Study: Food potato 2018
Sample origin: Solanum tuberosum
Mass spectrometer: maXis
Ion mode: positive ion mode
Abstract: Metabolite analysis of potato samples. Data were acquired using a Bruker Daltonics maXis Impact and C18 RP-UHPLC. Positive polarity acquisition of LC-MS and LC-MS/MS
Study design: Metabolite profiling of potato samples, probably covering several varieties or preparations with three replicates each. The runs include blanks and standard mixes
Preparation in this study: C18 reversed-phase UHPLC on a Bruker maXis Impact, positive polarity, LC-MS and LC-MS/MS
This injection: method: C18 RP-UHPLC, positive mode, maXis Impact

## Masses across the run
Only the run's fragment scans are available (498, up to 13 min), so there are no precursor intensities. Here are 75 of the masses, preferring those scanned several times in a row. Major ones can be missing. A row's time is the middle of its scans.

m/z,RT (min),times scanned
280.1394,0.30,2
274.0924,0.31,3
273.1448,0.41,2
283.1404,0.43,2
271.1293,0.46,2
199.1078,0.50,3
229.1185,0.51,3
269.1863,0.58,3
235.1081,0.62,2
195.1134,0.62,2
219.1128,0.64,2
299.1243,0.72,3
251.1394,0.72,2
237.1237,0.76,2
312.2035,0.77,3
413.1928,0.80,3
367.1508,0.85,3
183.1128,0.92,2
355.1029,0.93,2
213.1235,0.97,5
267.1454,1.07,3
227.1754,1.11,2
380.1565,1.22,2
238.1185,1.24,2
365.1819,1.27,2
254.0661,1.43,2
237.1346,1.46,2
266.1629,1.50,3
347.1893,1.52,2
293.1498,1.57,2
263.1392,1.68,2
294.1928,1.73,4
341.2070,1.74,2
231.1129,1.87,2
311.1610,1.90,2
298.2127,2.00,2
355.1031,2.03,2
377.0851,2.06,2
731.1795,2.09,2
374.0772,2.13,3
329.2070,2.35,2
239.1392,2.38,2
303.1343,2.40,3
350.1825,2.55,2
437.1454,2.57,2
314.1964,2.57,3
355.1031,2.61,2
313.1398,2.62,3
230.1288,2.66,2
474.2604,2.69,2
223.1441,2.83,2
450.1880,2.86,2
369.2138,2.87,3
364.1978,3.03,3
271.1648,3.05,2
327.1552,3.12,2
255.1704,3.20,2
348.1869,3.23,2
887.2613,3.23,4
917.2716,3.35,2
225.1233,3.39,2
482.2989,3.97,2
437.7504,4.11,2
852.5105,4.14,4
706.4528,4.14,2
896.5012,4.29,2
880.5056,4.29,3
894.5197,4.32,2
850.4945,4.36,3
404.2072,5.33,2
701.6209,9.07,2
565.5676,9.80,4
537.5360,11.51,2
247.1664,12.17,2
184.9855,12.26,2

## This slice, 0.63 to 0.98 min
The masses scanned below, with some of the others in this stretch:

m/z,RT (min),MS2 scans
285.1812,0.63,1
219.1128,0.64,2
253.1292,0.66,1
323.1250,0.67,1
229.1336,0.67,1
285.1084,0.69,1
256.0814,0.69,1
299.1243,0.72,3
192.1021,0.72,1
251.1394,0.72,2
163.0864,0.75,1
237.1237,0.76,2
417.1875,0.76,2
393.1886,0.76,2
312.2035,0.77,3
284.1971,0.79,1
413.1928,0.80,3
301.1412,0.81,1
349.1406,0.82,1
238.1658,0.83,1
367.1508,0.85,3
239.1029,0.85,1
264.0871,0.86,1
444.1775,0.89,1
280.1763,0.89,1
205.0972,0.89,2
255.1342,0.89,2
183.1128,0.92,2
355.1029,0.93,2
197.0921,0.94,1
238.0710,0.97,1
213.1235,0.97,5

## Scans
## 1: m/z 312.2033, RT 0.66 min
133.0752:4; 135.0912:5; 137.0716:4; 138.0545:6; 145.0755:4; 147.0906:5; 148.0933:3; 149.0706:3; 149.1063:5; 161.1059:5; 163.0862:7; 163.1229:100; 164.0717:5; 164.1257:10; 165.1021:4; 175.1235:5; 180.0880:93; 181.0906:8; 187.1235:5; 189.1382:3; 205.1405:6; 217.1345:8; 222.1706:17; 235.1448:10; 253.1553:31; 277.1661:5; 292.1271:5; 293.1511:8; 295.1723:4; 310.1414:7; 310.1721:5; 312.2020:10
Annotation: Ranked ion formulas (unconfirmed): C14H26N5O3+, score 0.24. By mass alone: 163.1229 C10H15N2+.

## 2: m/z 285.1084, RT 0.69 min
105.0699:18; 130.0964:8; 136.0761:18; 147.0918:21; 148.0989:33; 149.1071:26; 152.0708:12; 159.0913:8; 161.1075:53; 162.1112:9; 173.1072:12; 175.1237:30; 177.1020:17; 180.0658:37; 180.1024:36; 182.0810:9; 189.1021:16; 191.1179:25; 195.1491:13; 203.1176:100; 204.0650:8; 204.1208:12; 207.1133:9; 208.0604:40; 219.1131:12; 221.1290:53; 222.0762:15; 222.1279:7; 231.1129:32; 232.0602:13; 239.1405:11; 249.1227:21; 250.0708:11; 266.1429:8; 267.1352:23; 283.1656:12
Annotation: Ranked ion formulas (unconfirmed): C12H17N2O6+, score 0.44. Losses from the precursor: H2O + NH3 to 250.0708. By mass alone: 152.0708 C8H10NO2+, 149.1071 C9H13N2+, 147.0918 C9H11N2+, 136.0761 C8H10NO+, 105.0699 C8H9+.

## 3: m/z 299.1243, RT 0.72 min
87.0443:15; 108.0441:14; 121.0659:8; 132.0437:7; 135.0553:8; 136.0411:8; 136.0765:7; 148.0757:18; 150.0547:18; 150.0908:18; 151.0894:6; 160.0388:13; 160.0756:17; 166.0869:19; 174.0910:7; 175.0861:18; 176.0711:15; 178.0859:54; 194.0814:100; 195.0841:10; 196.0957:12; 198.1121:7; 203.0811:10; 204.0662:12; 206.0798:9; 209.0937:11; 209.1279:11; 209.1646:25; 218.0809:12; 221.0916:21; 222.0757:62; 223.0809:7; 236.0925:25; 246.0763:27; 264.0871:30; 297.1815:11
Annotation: Tentative composition C13H19N2O6+.
Fragment ions: 87.0443 C4H7O2+ | 108.0441 C6H6NO+ | 132.0437 C8H6NO+ | 135.0553 C7H7N2O+ | 136.0765 C8H10NO+ | 148.0757 C9H10NO+ | 150.0547 C8H8NO2+ | 150.0908 C9H12NO+ | 160.0388 C9H6NO2+ | 160.0756 C10H10NO+ | 166.0869 C9H12NO2+ | 174.0910 C11H12NO+ | 175.0861 C10H11N2O+ | 176.0711 C10H10NO2+ | 178.0859 C10H12NO2+ | 194.0814 C10H12NO3+ | 196.0957 C10H14NO3+ | 198.1121 C10H16NO3+ | 203.0811 C11H11N2O2+ | 204.0662 C11H10NO3+ | 209.1279 C11H17N2O2+ loss of C2H2O4 | 218.0809 C12H12NO3+ | 221.0916 C11H13N2O3+ loss of C2H6O3 | 222.0757 C11H12NO4+ loss of C2H7NO2 | 236.0925 C12H14NO4+ loss of CH5NO2 | 246.0763 C13H12NO4+ loss of 2 H2O + NH3 | 264.0871 C13H14NO5+ loss of H2O + NH3

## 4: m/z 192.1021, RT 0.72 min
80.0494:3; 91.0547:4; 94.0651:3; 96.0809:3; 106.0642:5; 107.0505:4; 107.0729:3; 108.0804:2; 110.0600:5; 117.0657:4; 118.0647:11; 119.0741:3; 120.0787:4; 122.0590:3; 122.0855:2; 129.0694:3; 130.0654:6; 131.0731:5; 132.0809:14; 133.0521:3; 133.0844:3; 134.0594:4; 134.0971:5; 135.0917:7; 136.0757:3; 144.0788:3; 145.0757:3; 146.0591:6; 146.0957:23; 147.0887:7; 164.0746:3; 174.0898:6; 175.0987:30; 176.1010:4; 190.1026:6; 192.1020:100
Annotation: Composition C11H14NO2+; not identified further.
Fragment ions: 80.0494 C5H6N+ | 91.0547 C7H7+ | 94.0651 C6H8N+ loss of C5H6O2 | 96.0809 C6H10N+ loss of C5H4O2 | 106.0642 C7H8N+ loss of C4H6O2 | 108.0804 C7H10N+ loss of C4H4O2 | 110.0600 C6H8NO+ loss of C5H6O | 118.0647 C8H8N+ loss of C3H6O2 | 122.0590 C7H8NO+ loss of C4H6O | 129.0694 C10H9+ loss of CH5NO2 | 130.0654 C9H8N+ loss of C2H6O2 | 131.0731 C9H9N+• | 132.0809 C9H10N+ loss of C2H4O2 | 133.0521 C8H7NO+• | 134.0594 C8H8NO+ loss of C3H6O | 134.0971 C9H12N+ loss of C2H2O2 | 136.0757 C8H10NO+ loss of C3H4O | 146.0591 C9H8NO+ loss of C2H6O | 146.0957 C10H12N+ loss of CH2O2 | 175.0987 C11H13NO+• | 192.1020 C11H14NO2+ (precursor)

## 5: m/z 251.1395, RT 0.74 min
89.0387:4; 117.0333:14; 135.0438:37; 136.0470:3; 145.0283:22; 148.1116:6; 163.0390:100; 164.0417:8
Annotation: [M+H]+ of C13H18N2O3, probably Caffeoyl putrescin, NCCCCNC(=O)C=Cc1ccc(O)c(O)c1. Likely class: Cinnamic acids and derivatives.
Ranked candidates for C13H18N2O3 [M+H]+: Caffeoyl putrescin, NCCCCNC(=O)C=Cc1ccc(O)c(O)c1 88% | none of these 12%
Fragment ions: 89.0387 C7H5+ | 117.0333 C8H5O+ | 135.0438 C8H7O2+ | 148.1116 C10H14N+ | 163.0390 C9H7O3+ caffeoyl acylium

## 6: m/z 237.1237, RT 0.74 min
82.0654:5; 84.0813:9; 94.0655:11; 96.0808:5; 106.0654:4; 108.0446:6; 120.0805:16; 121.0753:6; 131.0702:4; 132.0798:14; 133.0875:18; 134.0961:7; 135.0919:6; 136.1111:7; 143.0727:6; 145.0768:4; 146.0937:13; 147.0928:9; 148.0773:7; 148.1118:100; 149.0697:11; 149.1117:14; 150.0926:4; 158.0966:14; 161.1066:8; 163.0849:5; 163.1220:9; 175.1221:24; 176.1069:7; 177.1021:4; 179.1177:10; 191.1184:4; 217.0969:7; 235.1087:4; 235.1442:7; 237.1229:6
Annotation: Ion C12H17N2O3+, likely [M+H]+ of C12H16N2O3; structure open.
Fragment ions: 82.0654 C5H8N+ | 84.0813 C5H10N+ | 94.0655 C6H8N+ | 96.0808 C6H10N+ | 106.0654 C7H8N+ | 108.0446 C6H6NO+ | 120.0805 C8H10N+ | 121.0753 C7H9N2+ | 132.0798 C9H10N+ | 134.0961 C9H12N+ | 136.1111 C9H14N+ | 145.0768 C9H9N2+ loss of C3H8O3 | 148.1118 C10H14N+ loss of C2H3NO3 | 158.0966 C11H12N+ loss of CH5NO3 | 161.1066 C10H13N2+ loss of C2H4O3 | 163.1220 C10H15N2+ loss of C2H2O3 | 175.1221 C11H15N2+ loss of CH2O3 | 176.1069 C11H14NO+ loss of CH3NO2 | 179.1177 C10H15N2O+ loss of C2H2O2 | 237.1229 C12H17N2O3+ (precursor)

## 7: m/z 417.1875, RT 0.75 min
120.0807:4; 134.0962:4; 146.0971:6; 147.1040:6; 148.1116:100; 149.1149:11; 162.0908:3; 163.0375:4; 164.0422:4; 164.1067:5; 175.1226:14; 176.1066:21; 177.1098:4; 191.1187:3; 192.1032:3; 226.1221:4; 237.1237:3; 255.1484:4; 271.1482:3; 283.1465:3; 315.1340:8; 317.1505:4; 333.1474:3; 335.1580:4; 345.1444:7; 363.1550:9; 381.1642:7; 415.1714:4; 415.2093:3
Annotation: By mass alone: 164.1067 C10H14NO+, 148.1116 C10H14N+.

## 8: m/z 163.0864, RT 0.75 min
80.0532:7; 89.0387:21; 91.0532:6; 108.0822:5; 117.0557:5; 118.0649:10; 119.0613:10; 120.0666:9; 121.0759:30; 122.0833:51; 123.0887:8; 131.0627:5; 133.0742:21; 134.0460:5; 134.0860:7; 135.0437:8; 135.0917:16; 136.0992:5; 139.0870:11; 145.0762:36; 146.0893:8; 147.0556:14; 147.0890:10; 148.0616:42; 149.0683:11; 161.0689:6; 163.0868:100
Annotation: Tentative composition C9H11N2O+. This ion alone may not settle the call.
Fragment ions: 89.0387 C7H5+ loss of C2H6N2O | 91.0532 C7H7+ loss of C2H4N2O | 118.0649 C8H8N+ loss of CH3NO | 121.0759 C7H9N2+ loss of C2H2O | 122.0833 C7H10N2+• | 135.0917 C8H11N2+ loss of CO | 145.0762 C9H9N2+ loss of H2O | 147.0556 C8H7N2O+ loss of CH4 | 163.0868 C9H11N2O+ (precursor)

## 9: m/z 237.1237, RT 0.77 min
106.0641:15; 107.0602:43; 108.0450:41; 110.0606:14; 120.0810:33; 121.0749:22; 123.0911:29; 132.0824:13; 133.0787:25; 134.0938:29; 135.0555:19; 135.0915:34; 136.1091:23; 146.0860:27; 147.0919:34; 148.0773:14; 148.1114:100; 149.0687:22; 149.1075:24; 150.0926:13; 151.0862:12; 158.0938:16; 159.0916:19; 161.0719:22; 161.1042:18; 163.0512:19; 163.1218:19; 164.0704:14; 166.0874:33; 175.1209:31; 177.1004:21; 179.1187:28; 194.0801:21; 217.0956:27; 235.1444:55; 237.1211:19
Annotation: Ion C12H17N2O3+, likely [M+H]+ of C12H16N2O3; structure open.
Fragment ions: 106.0641 C7H8N+ | 107.0602 C6H7N2+ | 108.0450 C6H6NO+ | 110.0606 C6H8NO+ | 120.0810 C8H10N+ | 121.0749 C7H9N2+ | 123.0911 C7H11N2+ | 135.0555 C7H7N2O+ | 135.0915 C8H11N2+ | 147.0919 C9H11N2+ loss of C3H6O3 | 148.1114 C10H14N+ loss of C2H3NO3 | 149.1075 C9H13N2+ loss of C3H4O3 | 151.0862 C8H11N2O+ loss of C4H6O2 | 159.0916 C10H11N2+ loss of C2H6O3 | 163.1218 C10H15N2+ loss of C2H2O3 | 164.0704 C9H10NO2+ loss of C3H7NO | 194.0801 C10H12NO3+ loss of C2H5N | 237.1211 C12H17N2O3+ (precursor)

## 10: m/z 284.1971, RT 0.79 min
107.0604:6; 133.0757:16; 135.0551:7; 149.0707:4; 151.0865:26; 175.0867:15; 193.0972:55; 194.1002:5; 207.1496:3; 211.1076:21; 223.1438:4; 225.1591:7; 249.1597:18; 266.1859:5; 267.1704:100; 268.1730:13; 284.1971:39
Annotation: Composition C14H26N3O3+; not identified further.
Fragment ions: 107.0604 C6H7N2+ | 133.0757 C8H9N2+ | 135.0551 C7H7N2O+ | 151.0865 C8H11N2O+ | 211.1076 C10H15N2O3+ loss of C4H11N | 225.1591 C12H21N2O2+ loss of C2H5NO | 249.1597 C14H21N2O2+ loss of H2O + NH3 | 266.1859 C14H24N3O2+ loss of H2O | 267.1704 C14H23N2O3+ loss of NH3

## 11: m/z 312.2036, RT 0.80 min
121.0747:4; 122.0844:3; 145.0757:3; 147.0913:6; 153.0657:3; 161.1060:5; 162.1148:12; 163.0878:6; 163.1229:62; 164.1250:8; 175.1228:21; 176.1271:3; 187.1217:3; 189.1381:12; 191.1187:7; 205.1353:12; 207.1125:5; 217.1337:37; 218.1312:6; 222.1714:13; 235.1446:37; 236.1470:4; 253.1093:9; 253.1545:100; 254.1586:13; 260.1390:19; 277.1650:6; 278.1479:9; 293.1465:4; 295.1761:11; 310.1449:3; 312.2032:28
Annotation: Tentative composition C14H26N5O3+.
Fragment ions: 147.0913 C9H11N2+ | 162.1148 C10H14N2+• | 163.1229 C10H15N2+ | 175.1228 C11H15N2+ | 189.1381 C12H17N2+ | 207.1125 C11H15N2O2+ | 217.1337 C13H17N2O+ | 222.1714 C11H20N5+ loss of C3H6O3 | 235.1446 C13H19N2O2+ loss of CH7N3O | 253.1545 C13H21N2O3+ loss of CH5N3 | 277.1650 C14H21N4O2+ loss of H2O + NH3 | 295.1761 C14H23N4O3+ loss of NH3 | 312.2032 C14H26N5O3+ (precursor)

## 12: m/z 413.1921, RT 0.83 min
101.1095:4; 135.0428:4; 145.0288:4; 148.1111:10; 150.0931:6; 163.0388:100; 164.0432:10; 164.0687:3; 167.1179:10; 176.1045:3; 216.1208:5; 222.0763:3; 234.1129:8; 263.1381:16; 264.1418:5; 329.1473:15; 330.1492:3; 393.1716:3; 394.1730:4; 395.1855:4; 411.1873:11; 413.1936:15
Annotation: Ion C19H29N2O8+, likely [M+H]+ of C19H28N2O8; structure open. Likely class: Cinnamic acids and derivatives.
Ranked candidates for C19H28N2O8 [M+H]+: O=C(C=Cc1ccc(O)c(O)c1)NCCCCNCC(=O)C(O)C(O)C(O)CO (in silico) 18% | none of these 82%
Fragment ions: 145.0288 C9H5O2+ | 148.1111 C10H14N+ | 163.0388 C9H7O3+ | 167.1179 C9H15N2O+ | 234.1129 C13H16NO3+ | 263.1381 C14H19N2O3+ | 329.1473 C15H23NO7+•

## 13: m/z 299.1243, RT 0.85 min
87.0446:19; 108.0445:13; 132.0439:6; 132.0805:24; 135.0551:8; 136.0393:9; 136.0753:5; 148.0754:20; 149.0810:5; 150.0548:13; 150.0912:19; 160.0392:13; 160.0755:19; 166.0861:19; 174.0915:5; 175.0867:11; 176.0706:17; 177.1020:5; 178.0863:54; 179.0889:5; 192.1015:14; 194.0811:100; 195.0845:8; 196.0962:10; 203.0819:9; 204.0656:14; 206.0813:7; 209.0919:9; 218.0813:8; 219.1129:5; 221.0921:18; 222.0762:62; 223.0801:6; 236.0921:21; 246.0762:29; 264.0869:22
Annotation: Tentative composition C13H19N2O6+.
Fragment ions: 87.0446 C4H7O2+ | 108.0445 C6H6NO+ | 132.0439 C8H6NO+ | 132.0805 C9H10N+ | 135.0551 C7H7N2O+ | 136.0393 C7H6NO2+ | 136.0753 C8H10NO+ | 148.0754 C9H10NO+ | 150.0548 C8H8NO2+ | 150.0912 C9H12NO+ | 160.0392 C9H6NO2+ | 160.0755 C10H10NO+ | 166.0861 C9H12NO2+ | 174.0915 C11H12NO+ | 175.0867 C10H11N2O+ | 176.0706 C10H10NO2+ | 177.1020 C10H13N2O+ | 178.0863 C10H12NO2+ | 192.1015 C11H14NO2+ | 194.0811 C10H12NO3+ | 196.0962 C10H14NO3+ | 203.0819 C11H11N2O2+ | 204.0656 C11H10NO3+ | 206.0813 C11H12NO3+ loss of C2H7NO3 | 209.0919 C10H13N2O3+ loss of C3H6O3 | 218.0813 C12H12NO3+ | 219.1129 C12H15N2O2+ loss of CH4O4 | 221.0921 C11H13N2O3+ loss of C2H6O3 | 222.0762 C11H12NO4+ loss of C2H7NO2 | 236.0921 C12H14NO4+ loss of CH5NO2 | 246.0762 C13H12NO4+ loss of 2 H2O + NH3 | 264.0869 C13H14NO5+ loss of H2O + NH3

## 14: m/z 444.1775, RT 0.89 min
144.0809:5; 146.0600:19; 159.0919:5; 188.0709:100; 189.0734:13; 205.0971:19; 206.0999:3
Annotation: Ranked ion formulas (unconfirmed): C22H26N3O7+, score 0.69. If right, neutral C22H25N3O7, [M+H]+. If C22H26N3O7+: assigned ions: 205.0971 C11H13N2O2+, 188.0709 C11H10NO2+, 159.0919 C10H11N2+, 146.0600 C9H8NO+, 144.0809 C10H10N+.

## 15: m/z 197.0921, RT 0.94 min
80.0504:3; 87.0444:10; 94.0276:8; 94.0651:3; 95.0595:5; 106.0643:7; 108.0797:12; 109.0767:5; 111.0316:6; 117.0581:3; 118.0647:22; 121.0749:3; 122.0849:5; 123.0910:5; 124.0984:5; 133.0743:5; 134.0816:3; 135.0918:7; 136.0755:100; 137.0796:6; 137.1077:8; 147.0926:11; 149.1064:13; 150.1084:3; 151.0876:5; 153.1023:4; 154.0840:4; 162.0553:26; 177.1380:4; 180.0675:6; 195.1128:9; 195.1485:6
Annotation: Ion C9H13N2O3+, likely [M+H]+ of C9H12N2O3; structure open.
Fragment ions: 87.0444 C4H7O2+ | 95.0595 C5H7N2+ | 106.0643 C7H8N+ loss of C2H5NO3 | 108.0797 C7H10N+ loss of C2H3NO3 | 109.0767 C6H9N2+ loss of C3H4O3 | 118.0647 C8H8N+ loss of CH5NO3 | 123.0910 C7H11N2+ loss of C2H2O3 | 135.0918 C8H11N2+ loss of CH2O3 | 136.0755 C8H10NO+ loss of CH3NO2 | 162.0553 C9H8NO2+ loss of H2O + NH3

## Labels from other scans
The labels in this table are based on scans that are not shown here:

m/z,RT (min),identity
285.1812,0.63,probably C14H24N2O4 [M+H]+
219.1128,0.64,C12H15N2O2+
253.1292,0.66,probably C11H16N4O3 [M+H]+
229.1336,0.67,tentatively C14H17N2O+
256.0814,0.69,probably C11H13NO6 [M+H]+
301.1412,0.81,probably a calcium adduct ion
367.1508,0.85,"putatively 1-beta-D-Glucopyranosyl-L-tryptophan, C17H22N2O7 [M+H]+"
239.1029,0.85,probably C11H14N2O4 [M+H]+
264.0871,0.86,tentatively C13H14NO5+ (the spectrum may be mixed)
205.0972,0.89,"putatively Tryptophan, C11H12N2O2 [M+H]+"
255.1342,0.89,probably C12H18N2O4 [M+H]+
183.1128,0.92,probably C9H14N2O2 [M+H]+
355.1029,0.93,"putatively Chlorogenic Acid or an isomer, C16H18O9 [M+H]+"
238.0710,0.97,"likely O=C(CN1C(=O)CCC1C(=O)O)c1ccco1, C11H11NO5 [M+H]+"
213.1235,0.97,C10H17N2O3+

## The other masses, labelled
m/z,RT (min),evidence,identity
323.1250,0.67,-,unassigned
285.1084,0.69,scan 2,unassigned
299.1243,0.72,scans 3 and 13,tentatively C13H19N2O6+
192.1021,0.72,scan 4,C11H14NO2+
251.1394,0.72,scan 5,"likely Caffeoyl putrescin, C13H18N2O3 [M+H]+"
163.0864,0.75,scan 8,tentatively C9H11N2O+
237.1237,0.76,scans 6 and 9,probably C12H16N2O3 [M+H]+
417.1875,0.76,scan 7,unassigned
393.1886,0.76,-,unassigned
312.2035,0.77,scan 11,tentatively C14H26N5O3+
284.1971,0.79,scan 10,C14H26N3O3+
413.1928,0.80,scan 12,probably C19H28N2O8 [M+H]+
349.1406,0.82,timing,probably [M+H-H2O]+ of the molecule that gives 367.1508 (putatively 1-beta-D-Glucopyranosyl-L-tryptophan)
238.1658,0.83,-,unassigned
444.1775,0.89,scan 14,unassigned
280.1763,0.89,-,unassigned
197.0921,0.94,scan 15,probably C9H12N2O3 [M+H]+

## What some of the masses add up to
- At 0.85 min, 2 masses probably come from one molecule, putatively 1-beta-D-Glucopyranosyl-L-tryptophan (C17H22N2O7): 367.1508 [M+H]+ and 349.1406 [M+H-H2O]+.